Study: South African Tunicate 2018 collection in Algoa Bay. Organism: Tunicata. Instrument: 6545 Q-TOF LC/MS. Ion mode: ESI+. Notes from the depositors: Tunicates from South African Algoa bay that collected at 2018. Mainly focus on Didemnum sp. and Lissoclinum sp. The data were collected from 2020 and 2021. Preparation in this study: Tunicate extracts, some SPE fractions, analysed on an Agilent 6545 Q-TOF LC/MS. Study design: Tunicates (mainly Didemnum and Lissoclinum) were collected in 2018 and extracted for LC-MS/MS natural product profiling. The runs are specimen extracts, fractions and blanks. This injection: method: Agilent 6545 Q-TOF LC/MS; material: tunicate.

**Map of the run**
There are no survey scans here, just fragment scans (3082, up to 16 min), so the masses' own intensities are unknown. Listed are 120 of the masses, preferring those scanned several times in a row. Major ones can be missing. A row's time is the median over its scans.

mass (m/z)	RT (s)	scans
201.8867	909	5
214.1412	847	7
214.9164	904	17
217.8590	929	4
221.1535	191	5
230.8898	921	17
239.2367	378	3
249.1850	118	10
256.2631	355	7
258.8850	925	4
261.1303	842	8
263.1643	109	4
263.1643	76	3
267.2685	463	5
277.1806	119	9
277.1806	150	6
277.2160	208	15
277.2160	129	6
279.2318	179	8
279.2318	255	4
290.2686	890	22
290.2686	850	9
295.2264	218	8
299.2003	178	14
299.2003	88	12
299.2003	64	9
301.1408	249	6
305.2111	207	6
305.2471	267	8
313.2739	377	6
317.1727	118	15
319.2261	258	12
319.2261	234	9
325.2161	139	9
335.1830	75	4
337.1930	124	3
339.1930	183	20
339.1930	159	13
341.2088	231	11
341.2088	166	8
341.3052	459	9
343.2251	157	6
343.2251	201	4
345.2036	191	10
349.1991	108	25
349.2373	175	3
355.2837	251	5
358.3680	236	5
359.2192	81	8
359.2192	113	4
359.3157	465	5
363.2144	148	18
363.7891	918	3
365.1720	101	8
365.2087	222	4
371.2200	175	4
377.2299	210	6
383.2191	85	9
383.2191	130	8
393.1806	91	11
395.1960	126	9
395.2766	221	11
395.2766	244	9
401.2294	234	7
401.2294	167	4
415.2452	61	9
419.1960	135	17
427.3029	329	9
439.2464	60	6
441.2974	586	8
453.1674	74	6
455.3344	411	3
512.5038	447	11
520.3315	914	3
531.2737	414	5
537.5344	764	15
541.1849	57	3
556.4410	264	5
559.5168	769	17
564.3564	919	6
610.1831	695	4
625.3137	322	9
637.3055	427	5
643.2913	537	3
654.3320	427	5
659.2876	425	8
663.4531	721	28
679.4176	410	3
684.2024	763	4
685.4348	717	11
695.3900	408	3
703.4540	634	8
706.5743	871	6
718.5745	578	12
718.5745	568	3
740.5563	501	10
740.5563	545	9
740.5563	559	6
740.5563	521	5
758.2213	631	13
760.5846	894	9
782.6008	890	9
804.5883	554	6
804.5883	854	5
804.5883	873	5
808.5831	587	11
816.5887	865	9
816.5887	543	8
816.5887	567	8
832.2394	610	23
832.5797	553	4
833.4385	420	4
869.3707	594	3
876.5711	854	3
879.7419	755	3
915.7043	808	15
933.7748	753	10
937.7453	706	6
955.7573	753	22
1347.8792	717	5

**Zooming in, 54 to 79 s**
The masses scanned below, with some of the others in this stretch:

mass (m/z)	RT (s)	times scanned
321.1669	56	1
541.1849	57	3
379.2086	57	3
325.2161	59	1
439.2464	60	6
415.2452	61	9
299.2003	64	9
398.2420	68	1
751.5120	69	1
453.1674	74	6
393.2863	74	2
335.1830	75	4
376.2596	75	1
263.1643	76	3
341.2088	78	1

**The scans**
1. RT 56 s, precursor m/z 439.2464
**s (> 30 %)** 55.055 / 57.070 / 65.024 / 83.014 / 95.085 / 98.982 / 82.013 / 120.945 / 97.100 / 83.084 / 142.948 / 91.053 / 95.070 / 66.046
Small ions: 97.100 C7H13+, 95.085 C7H11+, 57.070 C4H9+, 55.055 C4H7+.

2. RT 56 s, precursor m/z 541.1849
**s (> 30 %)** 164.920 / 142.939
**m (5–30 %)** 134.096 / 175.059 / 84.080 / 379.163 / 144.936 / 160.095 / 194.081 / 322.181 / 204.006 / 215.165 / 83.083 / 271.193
Small ions: 134.096 C9H12N+, 84.080 C5H10N+. Possible markers: 84.080 (lysine or pipecolate immonium).

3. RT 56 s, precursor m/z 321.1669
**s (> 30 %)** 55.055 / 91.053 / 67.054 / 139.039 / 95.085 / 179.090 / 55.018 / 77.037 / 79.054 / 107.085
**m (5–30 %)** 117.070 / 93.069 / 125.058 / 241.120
Ion formula probably C16H26NaO5+.
Peak formulas, by exact mass:
- 55.018: C3H3O+
- 55.055: C4H7+
- 67.054: C5H7+
- 79.054: C6H7+
- 91.053: C7H7+
- 93.069: C7H9+
- 95.085: C7H11+
- 107.085: C8H11+
- 117.070: C9H9+
- 125.058: C5H10NaO2+
- 139.039: C7H7O3+
- 179.090: C7H15O5+

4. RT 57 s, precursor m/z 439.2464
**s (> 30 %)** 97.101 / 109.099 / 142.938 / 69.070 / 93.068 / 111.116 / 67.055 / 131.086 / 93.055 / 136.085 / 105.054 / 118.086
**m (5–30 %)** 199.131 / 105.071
Small ions: 131.086 C10H11+, 118.086 C5H12NO2+, 97.101 C7H13+, 93.055 C3H9O3+, 69.070 C5H9+, 67.055 C5H7+.

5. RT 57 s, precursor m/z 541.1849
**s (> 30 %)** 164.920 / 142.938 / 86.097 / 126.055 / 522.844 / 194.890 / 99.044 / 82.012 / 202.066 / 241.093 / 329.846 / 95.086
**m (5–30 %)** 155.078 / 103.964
Small ions: 99.044 C5H7O2+, 86.097 C5H12N+. Possible markers: 86.097 (leucine or isoleucine immonium).

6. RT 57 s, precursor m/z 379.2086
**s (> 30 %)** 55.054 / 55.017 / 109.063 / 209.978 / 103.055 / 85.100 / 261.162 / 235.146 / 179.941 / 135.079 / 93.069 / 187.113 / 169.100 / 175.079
Small ions: 169.100 C13H13+, 103.055 C8H7+, 93.069 C7H9+, 85.100 C6H13+, 55.054 C4H7+.

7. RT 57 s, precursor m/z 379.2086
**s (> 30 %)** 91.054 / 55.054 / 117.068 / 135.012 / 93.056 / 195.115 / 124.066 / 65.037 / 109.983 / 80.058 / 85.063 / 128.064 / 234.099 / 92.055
Ion formula probably C19H32NaO6+.

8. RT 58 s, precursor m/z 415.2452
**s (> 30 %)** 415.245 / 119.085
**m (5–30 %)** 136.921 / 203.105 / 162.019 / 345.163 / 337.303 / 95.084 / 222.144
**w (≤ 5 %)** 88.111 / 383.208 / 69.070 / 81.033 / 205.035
Small ions: 119.085 C9H11+, 88.111 C5H14N+, 69.070 C5H9+. Ranked ion formulas (unconfirmed): C20H35N2O7+, score 0.38.

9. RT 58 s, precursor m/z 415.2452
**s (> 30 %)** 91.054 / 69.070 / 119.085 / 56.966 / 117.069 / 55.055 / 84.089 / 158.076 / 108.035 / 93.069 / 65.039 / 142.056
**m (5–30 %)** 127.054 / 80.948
Ion formula probably C23H36NaO5+.

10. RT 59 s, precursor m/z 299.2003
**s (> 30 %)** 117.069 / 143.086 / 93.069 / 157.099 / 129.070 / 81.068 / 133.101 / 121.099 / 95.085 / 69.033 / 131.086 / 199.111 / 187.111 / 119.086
The ion is C20H27O2+.
Peak formulas, by exact mass:
- 69.033: C4H5O+
- 93.069: C7H9+
- 95.085: C7H11+
- 117.069: C9H9+
- 129.070: C10H9+
- 131.086: C10H11+
- 133.101: C10H13+
- 143.086: C11H11+
- 187.111: C13H15O+
- 199.111: C14H15O+

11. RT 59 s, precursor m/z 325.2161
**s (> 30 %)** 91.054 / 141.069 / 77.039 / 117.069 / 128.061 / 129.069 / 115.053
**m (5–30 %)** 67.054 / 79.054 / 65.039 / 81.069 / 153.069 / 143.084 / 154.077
Likely formula C22H28O2 ([M+H]+, ion C22H29O2+).
Peak formulas, by exact mass:
- 65.039: C5H5+
- 67.054: C5H7+
- 77.039: C6H5+
- 79.054: C6H7+
- 81.069: C6H9+
- 91.054: C7H7+
- 117.069: C9H9+
- 128.061: C10H8+•
- 141.069: C11H9+
- 153.069: C12H9+
- 154.077: C12H10+•

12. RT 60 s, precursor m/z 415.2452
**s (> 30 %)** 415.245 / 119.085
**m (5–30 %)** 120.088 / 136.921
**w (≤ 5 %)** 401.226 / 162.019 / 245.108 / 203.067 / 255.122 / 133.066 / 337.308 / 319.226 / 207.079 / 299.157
Small ions: 119.085 C9H11+.

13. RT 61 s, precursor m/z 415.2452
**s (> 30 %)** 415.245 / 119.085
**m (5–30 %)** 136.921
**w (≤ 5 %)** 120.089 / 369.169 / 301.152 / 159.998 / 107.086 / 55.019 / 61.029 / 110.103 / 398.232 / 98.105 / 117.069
Small ions: 119.085 C9H11+, 107.086 C8H11+, 61.029 C2H5O2+, 55.019 C3H3O+. Ranked ion formulas (unconfirmed): C20H35N2O7+, score 0.13.

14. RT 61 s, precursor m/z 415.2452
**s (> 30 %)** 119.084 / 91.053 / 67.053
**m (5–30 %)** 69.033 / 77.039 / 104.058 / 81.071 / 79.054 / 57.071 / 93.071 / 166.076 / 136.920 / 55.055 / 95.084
Ion formula probably C23H36NaO5+.
Peak formulas, by exact mass:
- 55.055: C4H7+
- 57.071: C4H9+
- 67.053: C5H7+
- 69.033: C4H5O+
- 77.039: C6H5+
- 79.054: C6H7+
- 81.071: C6H9+
- 91.053: C7H7+

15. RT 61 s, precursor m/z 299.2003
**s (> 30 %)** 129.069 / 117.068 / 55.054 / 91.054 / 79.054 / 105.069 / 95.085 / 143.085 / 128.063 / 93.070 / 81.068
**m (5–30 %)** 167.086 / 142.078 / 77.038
The ion is C20H27O2+.
Peak formulas, by exact mass:
- 55.054: C4H7+
- 77.038: C6H5+
- 79.054: C6H7+
- 91.054: C7H7+
- 93.070: C7H9+
- 95.085: C7H11+
- 105.069: C8H9+
- 129.069: C10H9+
- 142.078: C11H10+•
- 143.085: C11H11+
- 167.086: C13H11+

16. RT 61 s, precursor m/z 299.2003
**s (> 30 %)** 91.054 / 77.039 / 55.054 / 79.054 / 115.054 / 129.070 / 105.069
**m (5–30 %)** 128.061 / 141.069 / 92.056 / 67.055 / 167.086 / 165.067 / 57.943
The ion is C20H27O2+.
Peak formulas, by exact mass:
- 55.054: C4H7+
- 77.039: C6H5+
- 79.054: C6H7+
- 91.054: C7H7+
- 105.069: C8H9+
- 115.054: C9H7+
- 129.070: C10H9+
- 141.069: C11H9+
- 167.086: C13H11+

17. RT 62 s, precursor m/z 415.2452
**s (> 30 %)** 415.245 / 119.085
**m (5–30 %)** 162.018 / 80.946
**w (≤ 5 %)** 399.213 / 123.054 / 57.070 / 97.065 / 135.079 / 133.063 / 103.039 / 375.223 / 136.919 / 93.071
Small ions: 119.085 C9H11+, 103.039 C4H7O3+, 97.065 C6H9O+, 93.071 C7H9+, 57.070 C4H9+.

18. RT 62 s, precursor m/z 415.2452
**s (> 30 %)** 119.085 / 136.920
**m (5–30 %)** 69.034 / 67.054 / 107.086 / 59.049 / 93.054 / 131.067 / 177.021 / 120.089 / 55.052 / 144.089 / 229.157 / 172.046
Small ions: 119.085 C9H11+, 107.086 C8H11+, 93.054 C3H9O3+, 69.034 C4H5O+, 67.054 C5H7+, 59.049 C3H7O+.

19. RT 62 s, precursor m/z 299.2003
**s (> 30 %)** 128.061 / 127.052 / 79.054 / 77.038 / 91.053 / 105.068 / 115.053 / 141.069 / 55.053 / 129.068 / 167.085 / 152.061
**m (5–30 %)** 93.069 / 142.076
Small ions: 141.069 C11H9+, 93.069 C7H9+, 79.054 C6H7+, 77.038 C6H5+.

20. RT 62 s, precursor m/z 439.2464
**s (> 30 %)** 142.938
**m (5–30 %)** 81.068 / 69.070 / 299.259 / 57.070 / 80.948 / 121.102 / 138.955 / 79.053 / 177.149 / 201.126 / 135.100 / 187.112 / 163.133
Small ions: 163.133 C8H19O3+, 121.102 C9H13+, 69.070 C5H9+, 57.070 C4H9+.

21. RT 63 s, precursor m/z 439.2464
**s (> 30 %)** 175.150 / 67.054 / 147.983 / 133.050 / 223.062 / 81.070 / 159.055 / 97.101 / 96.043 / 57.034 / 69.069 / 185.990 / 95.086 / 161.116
Small ions: 97.101 C7H13+, 95.086 C7H11+, 81.070 C6H9+, 69.069 C5H9+, 67.054 C5H7+, 57.034 C3H5O+.

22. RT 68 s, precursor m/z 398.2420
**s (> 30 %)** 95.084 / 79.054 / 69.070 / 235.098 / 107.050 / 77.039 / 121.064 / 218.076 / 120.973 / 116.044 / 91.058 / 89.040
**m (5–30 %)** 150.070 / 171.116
Ion formula probably C21H33N3NaO3+. Another ion of the same compound would help confirm this.
Peak formulas, by exact mass:
- 69.070: C5H9+
- 77.039: C6H5+
- 79.054: C6H7+
- 121.064: C8H9O+
- 171.116: C13H15+

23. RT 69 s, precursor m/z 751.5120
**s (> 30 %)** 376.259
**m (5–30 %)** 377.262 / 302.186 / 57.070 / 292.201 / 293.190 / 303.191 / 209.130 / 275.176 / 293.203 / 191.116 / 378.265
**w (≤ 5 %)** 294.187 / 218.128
Ion formula probably C42H67N6O6+.
Peak formulas, by exact mass:
- 57.070: C4H9+
- 218.128: C12H16N3O+
- 275.176: C16H23N2O2+
- 292.201: C16H26N3O2+
- 293.190: C21H25O+
- 302.186: C17H24N3O2+
- 303.191: C14H27N2O5+
- 376.259: C21H34N3O3+

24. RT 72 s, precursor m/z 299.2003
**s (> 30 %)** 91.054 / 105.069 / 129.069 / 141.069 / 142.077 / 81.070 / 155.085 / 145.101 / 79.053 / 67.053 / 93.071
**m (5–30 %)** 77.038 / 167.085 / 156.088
Small ions: 155.085 C12H11+, 145.101 C11H13+, 141.069 C11H9+, 129.069 C10H9+, 105.069 C8H9+, 93.071 C7H9+, 91.054 C7H7+, 81.070 C6H9+, 79.053 C6H7+, 77.038 C6H5+, 67.053 C5H7+. Possible markers: 91.054 (benzyl or tropylium).

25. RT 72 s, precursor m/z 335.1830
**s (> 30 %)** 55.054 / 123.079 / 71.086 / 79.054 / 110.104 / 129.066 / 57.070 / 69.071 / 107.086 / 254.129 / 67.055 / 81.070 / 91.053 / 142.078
Ion formula probably C17H28NaO5+.
Peak formulas, by exact mass:
- 55.054: C4H7+
- 57.070: C4H9+
- 67.055: C5H7+
- 71.086: C5H11+
- 79.054: C6H7+
- 81.070: C6H9+
- 91.053: C7H7+
- 107.086: C8H11+
- 123.079: C6H12NaO+
- 142.078: C11H10+•

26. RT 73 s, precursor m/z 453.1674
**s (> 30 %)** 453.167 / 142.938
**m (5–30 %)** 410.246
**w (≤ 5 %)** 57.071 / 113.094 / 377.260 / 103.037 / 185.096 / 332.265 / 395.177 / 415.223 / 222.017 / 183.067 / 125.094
[M+K]+ of C24H30O6; a weak lead is Dimethyldibenzylidene sorbitol, Cc1ccc(C2OC3COC(c4ccc(C)c(C)c4)OC3C(C(O)CO)O2)cc1C or something close to it. A better scan would help confirm this.
Structure candidates for C24H30O6 [M+K]+, most likely first:
- Dimethyldibenzylidene sorbitol, Cc1ccc(C2OC3COC(c4ccc(C)c(C)c4)OC3C(C(O)CO)O2)cc1C, p=24%
- none of these, p=76%
Peak formulas, by exact mass:
- 142.938: C2KO5+
- 185.096: C13H13O+
- 453.167: C24H30KO6+ precursor

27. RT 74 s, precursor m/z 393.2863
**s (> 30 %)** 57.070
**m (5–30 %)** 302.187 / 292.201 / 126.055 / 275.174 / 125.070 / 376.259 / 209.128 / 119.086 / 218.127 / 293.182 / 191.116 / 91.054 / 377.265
Tentatively CC(C)(C)C(=O)Nc1cc(NC(=O)C(C)(C)C)cc(NC(=O)C(C)(C)C)c1 (C21H33N3O3, [M+NH4]+).
Structure candidates for C21H33N3O3 [M+NH4]+, most likely first:
- CC(C)(C)C(=O)Nc1cc(NC(=O)C(C)(C)C)cc(NC(=O)C(C)(C)C)c1, p=68%
- CC(C)(C)C(=O)Nc1cccc(NC(=O)C(C)(C)C)c1NC(=O)C(C)(C)C, p=4%
- none of these, p=28%
Peak formulas, by exact mass:
- 57.070: C4H9+
- 91.054: C7H7+
- 119.086: C9H11+
- 125.070: C6H9N2O+
- 126.055: C6H8NO2+
- 209.128: C11H17N2O2+
- 218.127: C12H16N3O+
- 275.174: C16H23N2O2+
- 292.201: C16H26N3O2+
- 302.187: C19H26O3+•
- 376.259: C21H34N3O3+ (NH3 lost)

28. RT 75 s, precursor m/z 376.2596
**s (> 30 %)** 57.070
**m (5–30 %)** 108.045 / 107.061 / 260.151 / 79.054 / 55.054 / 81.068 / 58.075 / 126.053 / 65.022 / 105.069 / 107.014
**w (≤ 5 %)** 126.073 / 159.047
Comes out with scan 27, and the two masses fit one molecule, C21H33N3O3, as [M+NH4]+ there and [M+H]+ here. So this ion is probably C21H34N3O3+.
Peak formulas, by exact mass:
- 55.054: C4H7+
- 57.070: C4H9+
- 79.054: C6H7+
- 108.045: C6H6NO+
- 260.151: C15H20N2O2+•

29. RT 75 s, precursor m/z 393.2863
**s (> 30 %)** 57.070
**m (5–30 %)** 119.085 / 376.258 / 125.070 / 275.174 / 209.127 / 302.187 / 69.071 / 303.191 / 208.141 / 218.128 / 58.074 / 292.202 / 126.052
Ion formula probably C21H37N4O3+.
Structure candidates for C21H33N3O3 [M+NH4]+, most likely first:
- CC(C)(C)C(=O)Nc1cc(NC(=O)C(C)(C)C)cc(NC(=O)C(C)(C)C)c1, p=20%
- none of these, p=80%
Peak formulas, by exact mass:
- 57.070: C4H9+
- 69.071: C5H9+
- 119.085: C9H11+
- 209.127: C11H17N2O2+
- 218.128: C12H16N3O+
- 275.174: C16H23N2O2+
- 292.202: C16H26N3O2+
- 302.187: C19H26O3+•
- 376.258: C21H34N3O3+ (NH3 lost)

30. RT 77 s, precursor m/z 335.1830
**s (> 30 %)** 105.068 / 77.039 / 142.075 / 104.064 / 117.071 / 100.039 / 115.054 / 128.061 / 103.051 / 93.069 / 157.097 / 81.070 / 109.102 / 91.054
Ion formula probably C17H28NaO5+.
Peak formulas, by exact mass:
- 77.039: C6H5+
- 81.070: C6H9+
- 91.054: C7H7+
- 93.069: C7H9+
- 115.054: C9H7+
- 117.071: C9H9+

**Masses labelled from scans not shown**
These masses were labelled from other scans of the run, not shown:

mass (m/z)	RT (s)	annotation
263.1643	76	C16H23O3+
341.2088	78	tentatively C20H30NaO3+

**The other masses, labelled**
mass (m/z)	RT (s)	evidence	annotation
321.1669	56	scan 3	tentatively C16H26NaO5+
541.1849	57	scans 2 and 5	unlabelled
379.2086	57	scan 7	tentatively C19H32NaO6+
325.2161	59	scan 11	probably C22H28O2 [M+H]+
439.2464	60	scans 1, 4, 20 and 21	unlabelled
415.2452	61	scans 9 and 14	tentatively C23H36NaO5+
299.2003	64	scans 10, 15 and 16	C20H27O2+
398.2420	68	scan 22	tentatively C21H33N3NaO3+
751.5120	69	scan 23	tentatively C42H67N6O6+
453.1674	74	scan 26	tentatively Dimethyldibenzylidene sorbitol or an isomer, C24H30O6 [M+K]+
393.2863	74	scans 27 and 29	tentatively CC(C)(C)C(=O)Nc1cc(NC(=O)C(C)(C)C)cc(NC(=O)C(C)(C)C)c1, C21H33N3O3 [M+NH4]+, usually a lab contaminant
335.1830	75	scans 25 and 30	tentatively C17H28NaO5+
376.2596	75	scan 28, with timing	probably [M+H]+ of the molecule that gives 393.2863 (C21H33N3O3), usually a lab contaminant

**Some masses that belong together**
- At 74 s, 2 masses probably come from one molecule, tentatively CC(C)(C)C(=O)Nc1cc(NC(=O)C(C)(C)C)cc(NC(=O)C(C)(C)C)c1 (C21H33N3O3), usually a lab contaminant: 393.2863 [M+NH4]+ and 376.2596 [M+H]+.